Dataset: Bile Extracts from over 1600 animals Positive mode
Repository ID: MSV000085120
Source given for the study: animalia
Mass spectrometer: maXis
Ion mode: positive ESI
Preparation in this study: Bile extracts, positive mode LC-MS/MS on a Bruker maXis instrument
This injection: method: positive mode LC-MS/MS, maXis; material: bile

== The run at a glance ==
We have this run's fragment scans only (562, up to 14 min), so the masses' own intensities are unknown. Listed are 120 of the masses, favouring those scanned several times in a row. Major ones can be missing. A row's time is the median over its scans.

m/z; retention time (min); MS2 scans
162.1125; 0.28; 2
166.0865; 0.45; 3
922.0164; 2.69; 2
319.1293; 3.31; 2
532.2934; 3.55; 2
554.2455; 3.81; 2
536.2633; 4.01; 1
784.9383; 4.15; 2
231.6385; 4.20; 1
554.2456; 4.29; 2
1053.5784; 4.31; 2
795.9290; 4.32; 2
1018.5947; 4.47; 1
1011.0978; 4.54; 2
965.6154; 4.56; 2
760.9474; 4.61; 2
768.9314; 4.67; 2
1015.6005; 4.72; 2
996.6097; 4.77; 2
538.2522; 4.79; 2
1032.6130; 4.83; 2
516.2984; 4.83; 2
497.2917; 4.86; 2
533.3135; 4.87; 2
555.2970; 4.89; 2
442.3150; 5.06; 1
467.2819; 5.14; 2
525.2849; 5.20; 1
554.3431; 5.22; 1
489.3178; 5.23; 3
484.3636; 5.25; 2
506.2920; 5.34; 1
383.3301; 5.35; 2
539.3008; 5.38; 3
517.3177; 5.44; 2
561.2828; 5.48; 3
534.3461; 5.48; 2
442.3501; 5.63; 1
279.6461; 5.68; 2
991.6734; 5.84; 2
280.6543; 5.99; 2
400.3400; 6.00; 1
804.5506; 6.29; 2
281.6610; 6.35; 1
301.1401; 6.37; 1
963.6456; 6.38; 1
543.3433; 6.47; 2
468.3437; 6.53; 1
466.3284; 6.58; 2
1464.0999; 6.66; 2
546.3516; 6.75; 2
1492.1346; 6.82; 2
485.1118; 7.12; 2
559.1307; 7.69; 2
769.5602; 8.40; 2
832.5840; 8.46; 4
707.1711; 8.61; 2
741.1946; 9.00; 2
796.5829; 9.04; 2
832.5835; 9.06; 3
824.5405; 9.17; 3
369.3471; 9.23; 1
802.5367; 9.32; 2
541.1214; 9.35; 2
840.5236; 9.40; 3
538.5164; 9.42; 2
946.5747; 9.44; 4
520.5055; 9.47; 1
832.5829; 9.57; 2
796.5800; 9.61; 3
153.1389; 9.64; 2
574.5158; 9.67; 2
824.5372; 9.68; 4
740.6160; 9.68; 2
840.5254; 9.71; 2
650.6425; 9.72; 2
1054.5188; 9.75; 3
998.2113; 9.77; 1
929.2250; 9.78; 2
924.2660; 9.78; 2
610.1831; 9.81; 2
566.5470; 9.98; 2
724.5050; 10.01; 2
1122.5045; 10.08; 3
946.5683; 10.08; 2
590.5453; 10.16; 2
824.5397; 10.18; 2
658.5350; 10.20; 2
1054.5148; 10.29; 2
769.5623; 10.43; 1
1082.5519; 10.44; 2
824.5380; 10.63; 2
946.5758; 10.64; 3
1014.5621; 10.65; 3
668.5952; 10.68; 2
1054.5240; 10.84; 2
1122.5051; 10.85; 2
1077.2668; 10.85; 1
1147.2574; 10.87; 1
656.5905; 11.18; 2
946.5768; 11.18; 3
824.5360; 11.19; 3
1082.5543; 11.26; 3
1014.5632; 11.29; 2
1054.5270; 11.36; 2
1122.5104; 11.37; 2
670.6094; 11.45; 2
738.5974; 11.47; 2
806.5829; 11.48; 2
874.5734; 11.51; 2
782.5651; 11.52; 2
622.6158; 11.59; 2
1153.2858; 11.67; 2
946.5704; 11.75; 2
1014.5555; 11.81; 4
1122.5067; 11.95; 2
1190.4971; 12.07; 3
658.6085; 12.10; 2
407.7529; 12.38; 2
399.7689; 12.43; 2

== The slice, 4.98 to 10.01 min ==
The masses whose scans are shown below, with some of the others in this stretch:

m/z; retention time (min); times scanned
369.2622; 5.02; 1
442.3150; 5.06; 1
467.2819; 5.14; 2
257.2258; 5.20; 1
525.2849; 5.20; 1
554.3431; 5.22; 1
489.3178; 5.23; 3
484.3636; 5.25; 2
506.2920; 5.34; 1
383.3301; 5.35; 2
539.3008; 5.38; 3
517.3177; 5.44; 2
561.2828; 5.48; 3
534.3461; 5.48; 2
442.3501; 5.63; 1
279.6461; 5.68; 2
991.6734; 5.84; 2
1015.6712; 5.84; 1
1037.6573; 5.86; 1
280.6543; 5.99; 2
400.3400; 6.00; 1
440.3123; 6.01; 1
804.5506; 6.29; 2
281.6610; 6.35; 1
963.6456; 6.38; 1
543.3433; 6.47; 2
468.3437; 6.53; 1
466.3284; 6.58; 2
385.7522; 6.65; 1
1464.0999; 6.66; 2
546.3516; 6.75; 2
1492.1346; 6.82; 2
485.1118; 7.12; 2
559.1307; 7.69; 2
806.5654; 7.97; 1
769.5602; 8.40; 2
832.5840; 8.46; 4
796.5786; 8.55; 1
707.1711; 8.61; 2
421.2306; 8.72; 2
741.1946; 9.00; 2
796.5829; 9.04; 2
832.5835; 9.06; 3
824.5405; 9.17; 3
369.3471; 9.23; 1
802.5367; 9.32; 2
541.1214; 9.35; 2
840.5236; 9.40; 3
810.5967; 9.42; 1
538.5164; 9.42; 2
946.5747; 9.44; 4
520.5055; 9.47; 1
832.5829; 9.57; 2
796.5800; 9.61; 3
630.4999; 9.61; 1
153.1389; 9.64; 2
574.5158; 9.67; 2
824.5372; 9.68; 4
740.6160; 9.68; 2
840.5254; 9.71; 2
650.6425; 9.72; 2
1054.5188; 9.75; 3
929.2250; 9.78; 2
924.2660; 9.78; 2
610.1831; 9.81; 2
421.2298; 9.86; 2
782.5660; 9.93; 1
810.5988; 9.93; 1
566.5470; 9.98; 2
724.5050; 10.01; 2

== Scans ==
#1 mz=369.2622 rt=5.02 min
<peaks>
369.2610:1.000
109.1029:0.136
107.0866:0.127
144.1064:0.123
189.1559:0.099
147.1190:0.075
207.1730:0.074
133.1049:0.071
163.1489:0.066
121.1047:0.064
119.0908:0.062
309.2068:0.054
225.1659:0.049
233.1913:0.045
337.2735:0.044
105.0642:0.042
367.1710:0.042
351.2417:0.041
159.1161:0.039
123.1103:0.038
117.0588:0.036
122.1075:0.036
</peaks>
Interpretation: Peaks explained: 309.2068 C18H29O4+, 207.1730 C14H23O+, 163.1489 C12H19+, 159.1161 C12H15+. Tentative composition C21H37O5+.

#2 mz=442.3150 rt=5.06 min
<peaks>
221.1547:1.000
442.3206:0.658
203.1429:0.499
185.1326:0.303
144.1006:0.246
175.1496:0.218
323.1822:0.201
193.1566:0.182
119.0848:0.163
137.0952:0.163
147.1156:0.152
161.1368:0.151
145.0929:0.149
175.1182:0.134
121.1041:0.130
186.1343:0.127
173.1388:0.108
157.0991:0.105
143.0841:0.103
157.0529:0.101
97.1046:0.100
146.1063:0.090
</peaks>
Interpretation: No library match. Formula: undetermined. By mass alone: 173.1388 C7H17N4O+, 119.0848 C9H11+.

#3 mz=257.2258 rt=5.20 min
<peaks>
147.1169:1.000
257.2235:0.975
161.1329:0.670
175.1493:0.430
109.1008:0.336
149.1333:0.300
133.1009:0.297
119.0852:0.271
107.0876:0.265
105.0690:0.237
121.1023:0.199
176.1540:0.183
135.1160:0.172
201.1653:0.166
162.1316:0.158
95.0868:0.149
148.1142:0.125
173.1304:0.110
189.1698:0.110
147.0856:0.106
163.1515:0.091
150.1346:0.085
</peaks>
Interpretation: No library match. Formula: undetermined. By mass alone: 161.1329 C12H17+, 147.1169 C11H15+, 133.1009 C10H13+, 119.0852 C9H11+, 109.1008 C8H13+.

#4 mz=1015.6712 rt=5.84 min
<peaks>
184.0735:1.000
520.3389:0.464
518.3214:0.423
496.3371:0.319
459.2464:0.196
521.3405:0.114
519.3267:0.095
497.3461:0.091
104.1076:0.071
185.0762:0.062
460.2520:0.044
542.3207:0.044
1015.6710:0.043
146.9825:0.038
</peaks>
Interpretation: Tentatively the lipid LPC 17:1 (C25H50NO7P, [2M+H]+). This ion alone may not settle the call. Confidence 0.54.

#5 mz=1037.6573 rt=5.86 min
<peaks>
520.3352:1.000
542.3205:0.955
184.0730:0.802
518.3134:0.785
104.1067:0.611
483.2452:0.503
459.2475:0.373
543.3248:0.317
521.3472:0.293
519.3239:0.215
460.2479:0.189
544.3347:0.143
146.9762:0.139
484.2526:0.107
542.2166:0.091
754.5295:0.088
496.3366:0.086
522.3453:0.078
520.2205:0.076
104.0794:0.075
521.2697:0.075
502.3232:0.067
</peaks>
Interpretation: Appears at about the same time as scan 4, and together they fit one molecule, C25H50NO7P, as [2M+H]+ there and [2M+Na]+ here. So this ion is probably C50H100N2NaO14P2+.

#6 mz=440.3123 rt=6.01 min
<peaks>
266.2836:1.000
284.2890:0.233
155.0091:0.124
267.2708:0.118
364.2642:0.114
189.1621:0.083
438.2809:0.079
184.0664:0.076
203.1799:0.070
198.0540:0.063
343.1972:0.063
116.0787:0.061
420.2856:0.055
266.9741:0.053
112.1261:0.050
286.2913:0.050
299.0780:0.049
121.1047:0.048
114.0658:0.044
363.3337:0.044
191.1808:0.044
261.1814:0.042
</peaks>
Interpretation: Peaks explained: 266.2836 C18H36N+, 203.1799 C15H23+. Tentative composition C21H47NO6P+. Confidence 0.56.

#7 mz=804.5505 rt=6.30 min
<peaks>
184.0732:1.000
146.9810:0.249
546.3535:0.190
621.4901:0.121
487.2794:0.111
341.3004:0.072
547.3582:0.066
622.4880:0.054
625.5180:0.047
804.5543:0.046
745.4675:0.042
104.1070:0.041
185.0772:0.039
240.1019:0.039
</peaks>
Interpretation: Peaks explained: 546.3535 C28H53NO7P+, 487.2794 C25H44O7P+, 184.0732 C5H15NO4P+. Probably PC 38:7, C46H78NO8P, as [M+H]+. Confidence 0.90.

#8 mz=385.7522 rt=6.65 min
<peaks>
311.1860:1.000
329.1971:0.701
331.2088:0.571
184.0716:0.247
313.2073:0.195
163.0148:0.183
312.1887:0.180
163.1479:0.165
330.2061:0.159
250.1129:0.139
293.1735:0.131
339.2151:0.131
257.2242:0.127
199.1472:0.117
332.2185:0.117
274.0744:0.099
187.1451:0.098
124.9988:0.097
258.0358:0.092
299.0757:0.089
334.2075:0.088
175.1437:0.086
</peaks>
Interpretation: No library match. Formula: undetermined. By mass alone: 163.1479 C12H19+.

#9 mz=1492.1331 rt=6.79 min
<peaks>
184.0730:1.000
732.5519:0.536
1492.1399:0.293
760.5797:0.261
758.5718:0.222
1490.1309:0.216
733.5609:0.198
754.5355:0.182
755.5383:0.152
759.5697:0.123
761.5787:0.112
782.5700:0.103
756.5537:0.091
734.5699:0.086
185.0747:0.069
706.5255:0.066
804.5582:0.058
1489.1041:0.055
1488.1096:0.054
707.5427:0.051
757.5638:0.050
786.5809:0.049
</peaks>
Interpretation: Tentative composition C82H161N2O16P2+. This ion alone may not settle the call. Much of the strong signal is not assigned to this ion.

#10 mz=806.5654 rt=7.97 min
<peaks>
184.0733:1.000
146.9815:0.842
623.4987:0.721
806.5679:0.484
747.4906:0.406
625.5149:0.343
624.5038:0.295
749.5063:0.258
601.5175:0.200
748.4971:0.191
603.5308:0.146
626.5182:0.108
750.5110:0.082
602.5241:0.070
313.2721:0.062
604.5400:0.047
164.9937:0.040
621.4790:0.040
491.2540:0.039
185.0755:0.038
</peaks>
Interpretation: Assigned ions: 749.5063 C43H74O8P+, 747.4906 C43H72O8P+, 623.4987 C34H72O7P+, 184.0733 C5H15NO4P+. C46H81NO8P+; most likely C46H80NO8P as [M+H]+. No structure assigned. Confidence 0.92. Likely class: Glycerophospholipids.

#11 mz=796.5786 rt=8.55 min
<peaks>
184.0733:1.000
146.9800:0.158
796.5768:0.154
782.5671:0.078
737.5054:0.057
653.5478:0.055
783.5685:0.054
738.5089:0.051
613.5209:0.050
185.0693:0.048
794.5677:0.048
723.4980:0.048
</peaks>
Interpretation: Peaks explained: 782.5671 C44H81NO8P+, 184.0733 C5H15NO4P+. C45H83NO8P+; most likely C45H82NO8P as [M+H]+. No structure assigned. Confidence 0.92. Likely class: Glycerophospholipids.

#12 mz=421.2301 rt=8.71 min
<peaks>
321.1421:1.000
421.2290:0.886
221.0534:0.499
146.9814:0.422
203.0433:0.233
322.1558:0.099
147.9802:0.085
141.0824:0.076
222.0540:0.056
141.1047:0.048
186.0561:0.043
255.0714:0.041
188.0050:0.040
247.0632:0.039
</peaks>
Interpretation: Assigned ions: 321.1421 C12H27NaO6P+, 221.0534 C6H15NaO5P+, 146.9814 C2H5NaO4P+. C18H39O7P, seen as [M+Na]+. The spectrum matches Tri(butoxyethyl)phosphate, CCCCOCCOP(=O)(OCCOCCCC)OCCOCCCC (MSI level 2). Isomers are not excluded. Belongs to Organic phosphoric acids and derivatives.

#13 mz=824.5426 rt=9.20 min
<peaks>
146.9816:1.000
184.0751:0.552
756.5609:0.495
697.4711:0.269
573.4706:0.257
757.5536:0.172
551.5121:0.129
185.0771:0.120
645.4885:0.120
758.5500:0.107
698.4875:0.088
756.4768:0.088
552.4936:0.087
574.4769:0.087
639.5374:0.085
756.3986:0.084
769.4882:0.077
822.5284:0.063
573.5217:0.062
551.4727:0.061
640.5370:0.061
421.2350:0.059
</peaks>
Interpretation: Tentative composition C45H79NO10P+.

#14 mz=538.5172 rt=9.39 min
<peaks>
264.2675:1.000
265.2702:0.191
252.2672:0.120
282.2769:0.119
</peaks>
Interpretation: Assigned ions: 264.2675 C18H34N+, 252.2672 C17H34N+. Lipid: Cer 18:1;O2/16:0 (C34H67NO3, [M+H]+).

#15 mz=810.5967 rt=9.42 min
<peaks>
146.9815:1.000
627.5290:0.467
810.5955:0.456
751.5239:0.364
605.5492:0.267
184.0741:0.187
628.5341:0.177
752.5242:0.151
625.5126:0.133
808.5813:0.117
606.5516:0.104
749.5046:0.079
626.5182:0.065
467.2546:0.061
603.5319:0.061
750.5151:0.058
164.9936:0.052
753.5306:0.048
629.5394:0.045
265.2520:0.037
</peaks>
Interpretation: Assigned ions: 751.5239 C41H77NaO8P+, 467.2546 C23H41NaO6P+, 146.9815 C2H5NaO4P+. The ion is C44H86NNaO8P+. Confidence 0.94. Likely class: Glycerophospholipids.

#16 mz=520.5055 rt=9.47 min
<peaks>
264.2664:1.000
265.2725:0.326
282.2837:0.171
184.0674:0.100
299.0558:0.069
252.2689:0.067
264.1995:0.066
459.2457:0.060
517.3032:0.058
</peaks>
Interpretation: Appears at about the same time as scan 14, and together they fit one molecule, C34H67NO3, as [M+H]+ there and [M+H-H2O]+ here. Level 3: Cer 18:1;O2/16:0 | C34H67NO3 | [M+H-H2O]+. Double-bond positions are not determined.

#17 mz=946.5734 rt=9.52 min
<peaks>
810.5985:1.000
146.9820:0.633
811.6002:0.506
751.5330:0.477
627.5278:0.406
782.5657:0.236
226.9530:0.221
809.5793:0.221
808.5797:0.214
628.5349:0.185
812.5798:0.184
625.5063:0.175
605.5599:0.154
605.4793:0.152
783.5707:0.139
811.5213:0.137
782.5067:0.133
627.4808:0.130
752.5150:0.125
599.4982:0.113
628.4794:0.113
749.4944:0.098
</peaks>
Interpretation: Assigned product ions: 599.4982 C37H68NaO4+, 146.9820 C2H5NaO4P+. Tentative composition C50H86NNaO12P+. Confidence 0.56.

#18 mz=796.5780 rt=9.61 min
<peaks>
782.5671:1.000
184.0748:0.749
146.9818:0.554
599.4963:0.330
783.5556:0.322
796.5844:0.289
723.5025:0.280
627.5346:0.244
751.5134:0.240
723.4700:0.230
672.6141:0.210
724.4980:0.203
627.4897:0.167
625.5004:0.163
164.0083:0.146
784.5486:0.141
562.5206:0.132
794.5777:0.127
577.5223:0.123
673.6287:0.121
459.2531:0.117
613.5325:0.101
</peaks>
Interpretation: The ion is C45H83NO8P+. A better scan would help confirm this.

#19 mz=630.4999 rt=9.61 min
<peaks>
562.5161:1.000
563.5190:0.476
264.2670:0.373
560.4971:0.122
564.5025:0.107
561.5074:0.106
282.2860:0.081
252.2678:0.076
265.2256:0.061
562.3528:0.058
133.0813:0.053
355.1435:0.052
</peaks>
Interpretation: Likely inorganic or metal-containing ion. Confidence 0.80.

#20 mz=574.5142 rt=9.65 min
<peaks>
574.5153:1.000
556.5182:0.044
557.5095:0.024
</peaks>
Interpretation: The ion is C35H69NNaO3+. This ion alone may not settle the call.

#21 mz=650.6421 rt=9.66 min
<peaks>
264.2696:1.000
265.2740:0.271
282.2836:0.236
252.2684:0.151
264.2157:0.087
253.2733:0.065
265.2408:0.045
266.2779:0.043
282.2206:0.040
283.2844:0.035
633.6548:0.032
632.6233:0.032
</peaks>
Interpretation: Tentatively the lipid Cer 42:1;O2 (C42H83NO3, [M+H]+). A better scan would help confirm this. Confidence 0.70.

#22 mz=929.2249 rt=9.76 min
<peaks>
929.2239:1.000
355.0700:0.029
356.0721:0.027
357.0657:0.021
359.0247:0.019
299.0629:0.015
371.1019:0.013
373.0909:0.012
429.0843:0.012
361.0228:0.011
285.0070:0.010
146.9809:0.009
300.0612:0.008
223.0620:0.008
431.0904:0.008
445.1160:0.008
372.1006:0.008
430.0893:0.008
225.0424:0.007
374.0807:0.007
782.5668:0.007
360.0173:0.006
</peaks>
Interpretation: Likely siloxane background ion. Confidence 0.95.

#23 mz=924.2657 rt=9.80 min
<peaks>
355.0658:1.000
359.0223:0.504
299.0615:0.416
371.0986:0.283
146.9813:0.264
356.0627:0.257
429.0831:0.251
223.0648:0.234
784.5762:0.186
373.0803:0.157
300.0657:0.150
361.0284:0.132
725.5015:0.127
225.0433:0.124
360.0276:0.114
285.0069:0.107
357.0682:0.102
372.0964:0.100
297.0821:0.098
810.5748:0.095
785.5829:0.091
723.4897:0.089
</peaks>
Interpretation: Likely siloxane background ion. Confidence 0.95.

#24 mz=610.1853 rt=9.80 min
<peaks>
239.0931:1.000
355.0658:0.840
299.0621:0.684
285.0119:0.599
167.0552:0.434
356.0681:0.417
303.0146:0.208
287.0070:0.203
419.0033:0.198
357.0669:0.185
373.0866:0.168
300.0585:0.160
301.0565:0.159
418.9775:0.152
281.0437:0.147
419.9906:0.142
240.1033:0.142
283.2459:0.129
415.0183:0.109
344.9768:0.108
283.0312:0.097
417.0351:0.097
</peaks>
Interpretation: Likely siloxane background ion. Confidence 0.95.

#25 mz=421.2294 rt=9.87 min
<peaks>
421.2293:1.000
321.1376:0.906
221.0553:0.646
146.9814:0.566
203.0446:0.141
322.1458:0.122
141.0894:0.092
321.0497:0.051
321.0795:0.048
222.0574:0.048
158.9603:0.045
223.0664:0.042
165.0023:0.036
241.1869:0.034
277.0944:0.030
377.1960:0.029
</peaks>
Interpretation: Peaks explained: 221.0553 C6H15NaO5P+, 203.0446 C6H13NaO4P+, 146.9814 C2H5NaO4P+. The ion is C18H39NaO7P+. Confidence 1.00. Likely class: Organic phosphoric acids and derivatives.

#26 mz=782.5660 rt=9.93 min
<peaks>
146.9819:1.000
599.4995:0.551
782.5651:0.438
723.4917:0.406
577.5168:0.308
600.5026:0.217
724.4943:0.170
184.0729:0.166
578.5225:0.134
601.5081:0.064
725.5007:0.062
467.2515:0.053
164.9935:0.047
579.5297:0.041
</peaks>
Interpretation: The ion is C42H82NNaO8P+. Confidence 1.00. Likely class: Glycerophospholipids.

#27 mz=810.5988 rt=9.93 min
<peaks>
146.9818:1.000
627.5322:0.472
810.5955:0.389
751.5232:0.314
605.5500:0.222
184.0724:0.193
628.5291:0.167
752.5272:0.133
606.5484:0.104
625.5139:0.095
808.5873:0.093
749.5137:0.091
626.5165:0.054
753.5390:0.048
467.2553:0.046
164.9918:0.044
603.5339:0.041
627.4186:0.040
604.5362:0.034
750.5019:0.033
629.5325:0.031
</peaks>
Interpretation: Peaks explained: 753.5390 C41H79NaO8P+, 751.5232 C41H77NaO8P+, 628.5291 C38H71NNaO4+, 146.9818 C2H5NaO4P+. The ion is C44H86NNaO8P+. Confidence 0.94. Likely class: Glycerophospholipids.

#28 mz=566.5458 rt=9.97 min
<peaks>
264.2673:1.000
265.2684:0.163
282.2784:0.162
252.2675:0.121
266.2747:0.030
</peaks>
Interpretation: Assigned ions: 282.2784 C18H36NO+, 264.2673 C18H34N+, 252.2675 C17H34N+. The fragments point to ceramide: Cer 18:1;O2/18:0, C36H71NO3, [M+H]+.

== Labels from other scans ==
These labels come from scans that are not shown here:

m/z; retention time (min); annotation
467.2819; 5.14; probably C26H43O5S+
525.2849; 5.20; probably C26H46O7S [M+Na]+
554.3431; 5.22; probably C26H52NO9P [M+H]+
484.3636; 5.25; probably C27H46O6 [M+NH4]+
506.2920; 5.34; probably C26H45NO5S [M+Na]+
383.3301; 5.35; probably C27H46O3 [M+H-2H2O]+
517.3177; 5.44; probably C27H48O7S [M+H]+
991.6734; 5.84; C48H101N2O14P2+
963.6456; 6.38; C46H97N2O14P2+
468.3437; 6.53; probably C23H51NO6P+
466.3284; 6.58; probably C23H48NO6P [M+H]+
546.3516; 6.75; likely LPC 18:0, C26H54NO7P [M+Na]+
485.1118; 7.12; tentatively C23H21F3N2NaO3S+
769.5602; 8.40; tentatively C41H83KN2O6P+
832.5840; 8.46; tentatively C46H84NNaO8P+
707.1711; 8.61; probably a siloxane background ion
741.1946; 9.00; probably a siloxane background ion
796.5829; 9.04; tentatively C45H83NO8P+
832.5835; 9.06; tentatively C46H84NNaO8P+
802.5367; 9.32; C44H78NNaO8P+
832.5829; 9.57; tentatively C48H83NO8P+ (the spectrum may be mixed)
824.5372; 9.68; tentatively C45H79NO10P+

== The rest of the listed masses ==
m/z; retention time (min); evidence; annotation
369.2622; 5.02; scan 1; tentatively C21H37O5+
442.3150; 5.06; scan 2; unknown
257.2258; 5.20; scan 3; unknown
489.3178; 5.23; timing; probably [M+Na]+ of the molecule that gives 484.3636 (C27H46O6)
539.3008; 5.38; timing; probably [M+Na]+ of the molecule that gives 517.3177 (C27H48O7S)
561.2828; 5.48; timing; probably [M+2Na-H]+ of the molecule that gives 517.3177 (C27H48O7S)
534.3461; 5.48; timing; probably [M+NH4]+ of the molecule that gives 517.3177 (C27H48O7S)
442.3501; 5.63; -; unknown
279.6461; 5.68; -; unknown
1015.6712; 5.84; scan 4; tentatively LPC 17:1, C25H50NO7P [2M+H]+
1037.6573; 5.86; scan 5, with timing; probably [2M+Na]+ of the molecule that gives 1015.6712 (tentatively LPC 17:1)
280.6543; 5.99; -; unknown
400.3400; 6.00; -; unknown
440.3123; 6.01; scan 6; tentatively C21H47NO6P+
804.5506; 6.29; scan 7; likely PC 38:7, C46H78NO8P [M+H]+
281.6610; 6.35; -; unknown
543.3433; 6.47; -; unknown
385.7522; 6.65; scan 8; unknown
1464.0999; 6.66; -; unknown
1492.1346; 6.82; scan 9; tentatively C82H161N2O16P2+ (the spectrum may be mixed)
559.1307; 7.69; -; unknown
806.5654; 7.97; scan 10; probably C46H80NO8P [M+H]+
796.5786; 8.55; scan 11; probably C45H82NO8P [M+H]+
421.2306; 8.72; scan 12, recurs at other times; putatively Tri(butoxyethyl)phosphate, C18H39O7P [M+Na]+, usually a lab contaminant (perhaps background, or a peak's tail)
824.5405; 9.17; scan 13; tentatively C45H79NO10P+
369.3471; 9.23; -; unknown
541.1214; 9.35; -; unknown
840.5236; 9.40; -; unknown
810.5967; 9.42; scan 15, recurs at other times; C44H86NNaO8P+ (perhaps background, or a peak's tail)
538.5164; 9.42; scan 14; Cer 18:1;O2/16:0, C34H67NO3 [M+H]+
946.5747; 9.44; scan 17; tentatively C50H86NNaO12P+
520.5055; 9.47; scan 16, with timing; probably [M+H-H2O]+ of the molecule that gives 538.5164 (Cer 18:1;O2/16:0)
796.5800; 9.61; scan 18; probably C45H83NO8P+
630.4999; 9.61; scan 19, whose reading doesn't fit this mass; unknown
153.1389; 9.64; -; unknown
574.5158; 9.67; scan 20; probably C35H69NNaO3+
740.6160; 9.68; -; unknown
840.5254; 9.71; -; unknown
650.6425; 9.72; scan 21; tentatively Cer 42:1;O2, C42H83NO3 [M+H]+
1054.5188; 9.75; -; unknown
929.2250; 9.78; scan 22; probably a siloxane background ion
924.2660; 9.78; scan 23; probably a siloxane background ion
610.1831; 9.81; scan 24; probably a siloxane background ion
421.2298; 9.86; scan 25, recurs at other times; C18H39NaO7P+ (perhaps background, or a peak's tail)
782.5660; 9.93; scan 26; C42H82NNaO8P+
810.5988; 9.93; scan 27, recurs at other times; C44H86NNaO8P+ (perhaps background, or a peak's tail)
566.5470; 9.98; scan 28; Cer 18:1;O2/18:0, C36H71NO3 [M+H]+
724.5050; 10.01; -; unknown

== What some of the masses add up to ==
- At 5.25 min, 2 masses probably come from one molecule, C27H46O6: 484.3636 [M+NH4]+ and 489.3178 [M+Na]+.
- At 5.44 min, 4 masses probably come from one molecule, C27H48O7S: 517.3177 [M+H]+, 539.3008 [M+Na]+, 534.3461 [M+NH4]+ and 561.2828 [M+2Na-H]+.
- At 5.84 min, 2 masses probably come from one molecule, tentatively LPC 17:1 (C25H50NO7P): 1015.6712 [2M+H]+ and 1037.6573 [2M+Na]+.
- At 9.42 min, 2 masses probably come from one molecule, Cer 18:1;O2/16:0 (C34H67NO3): 538.5164 [M+H]+ and 520.5055 [M+H-H2O]+.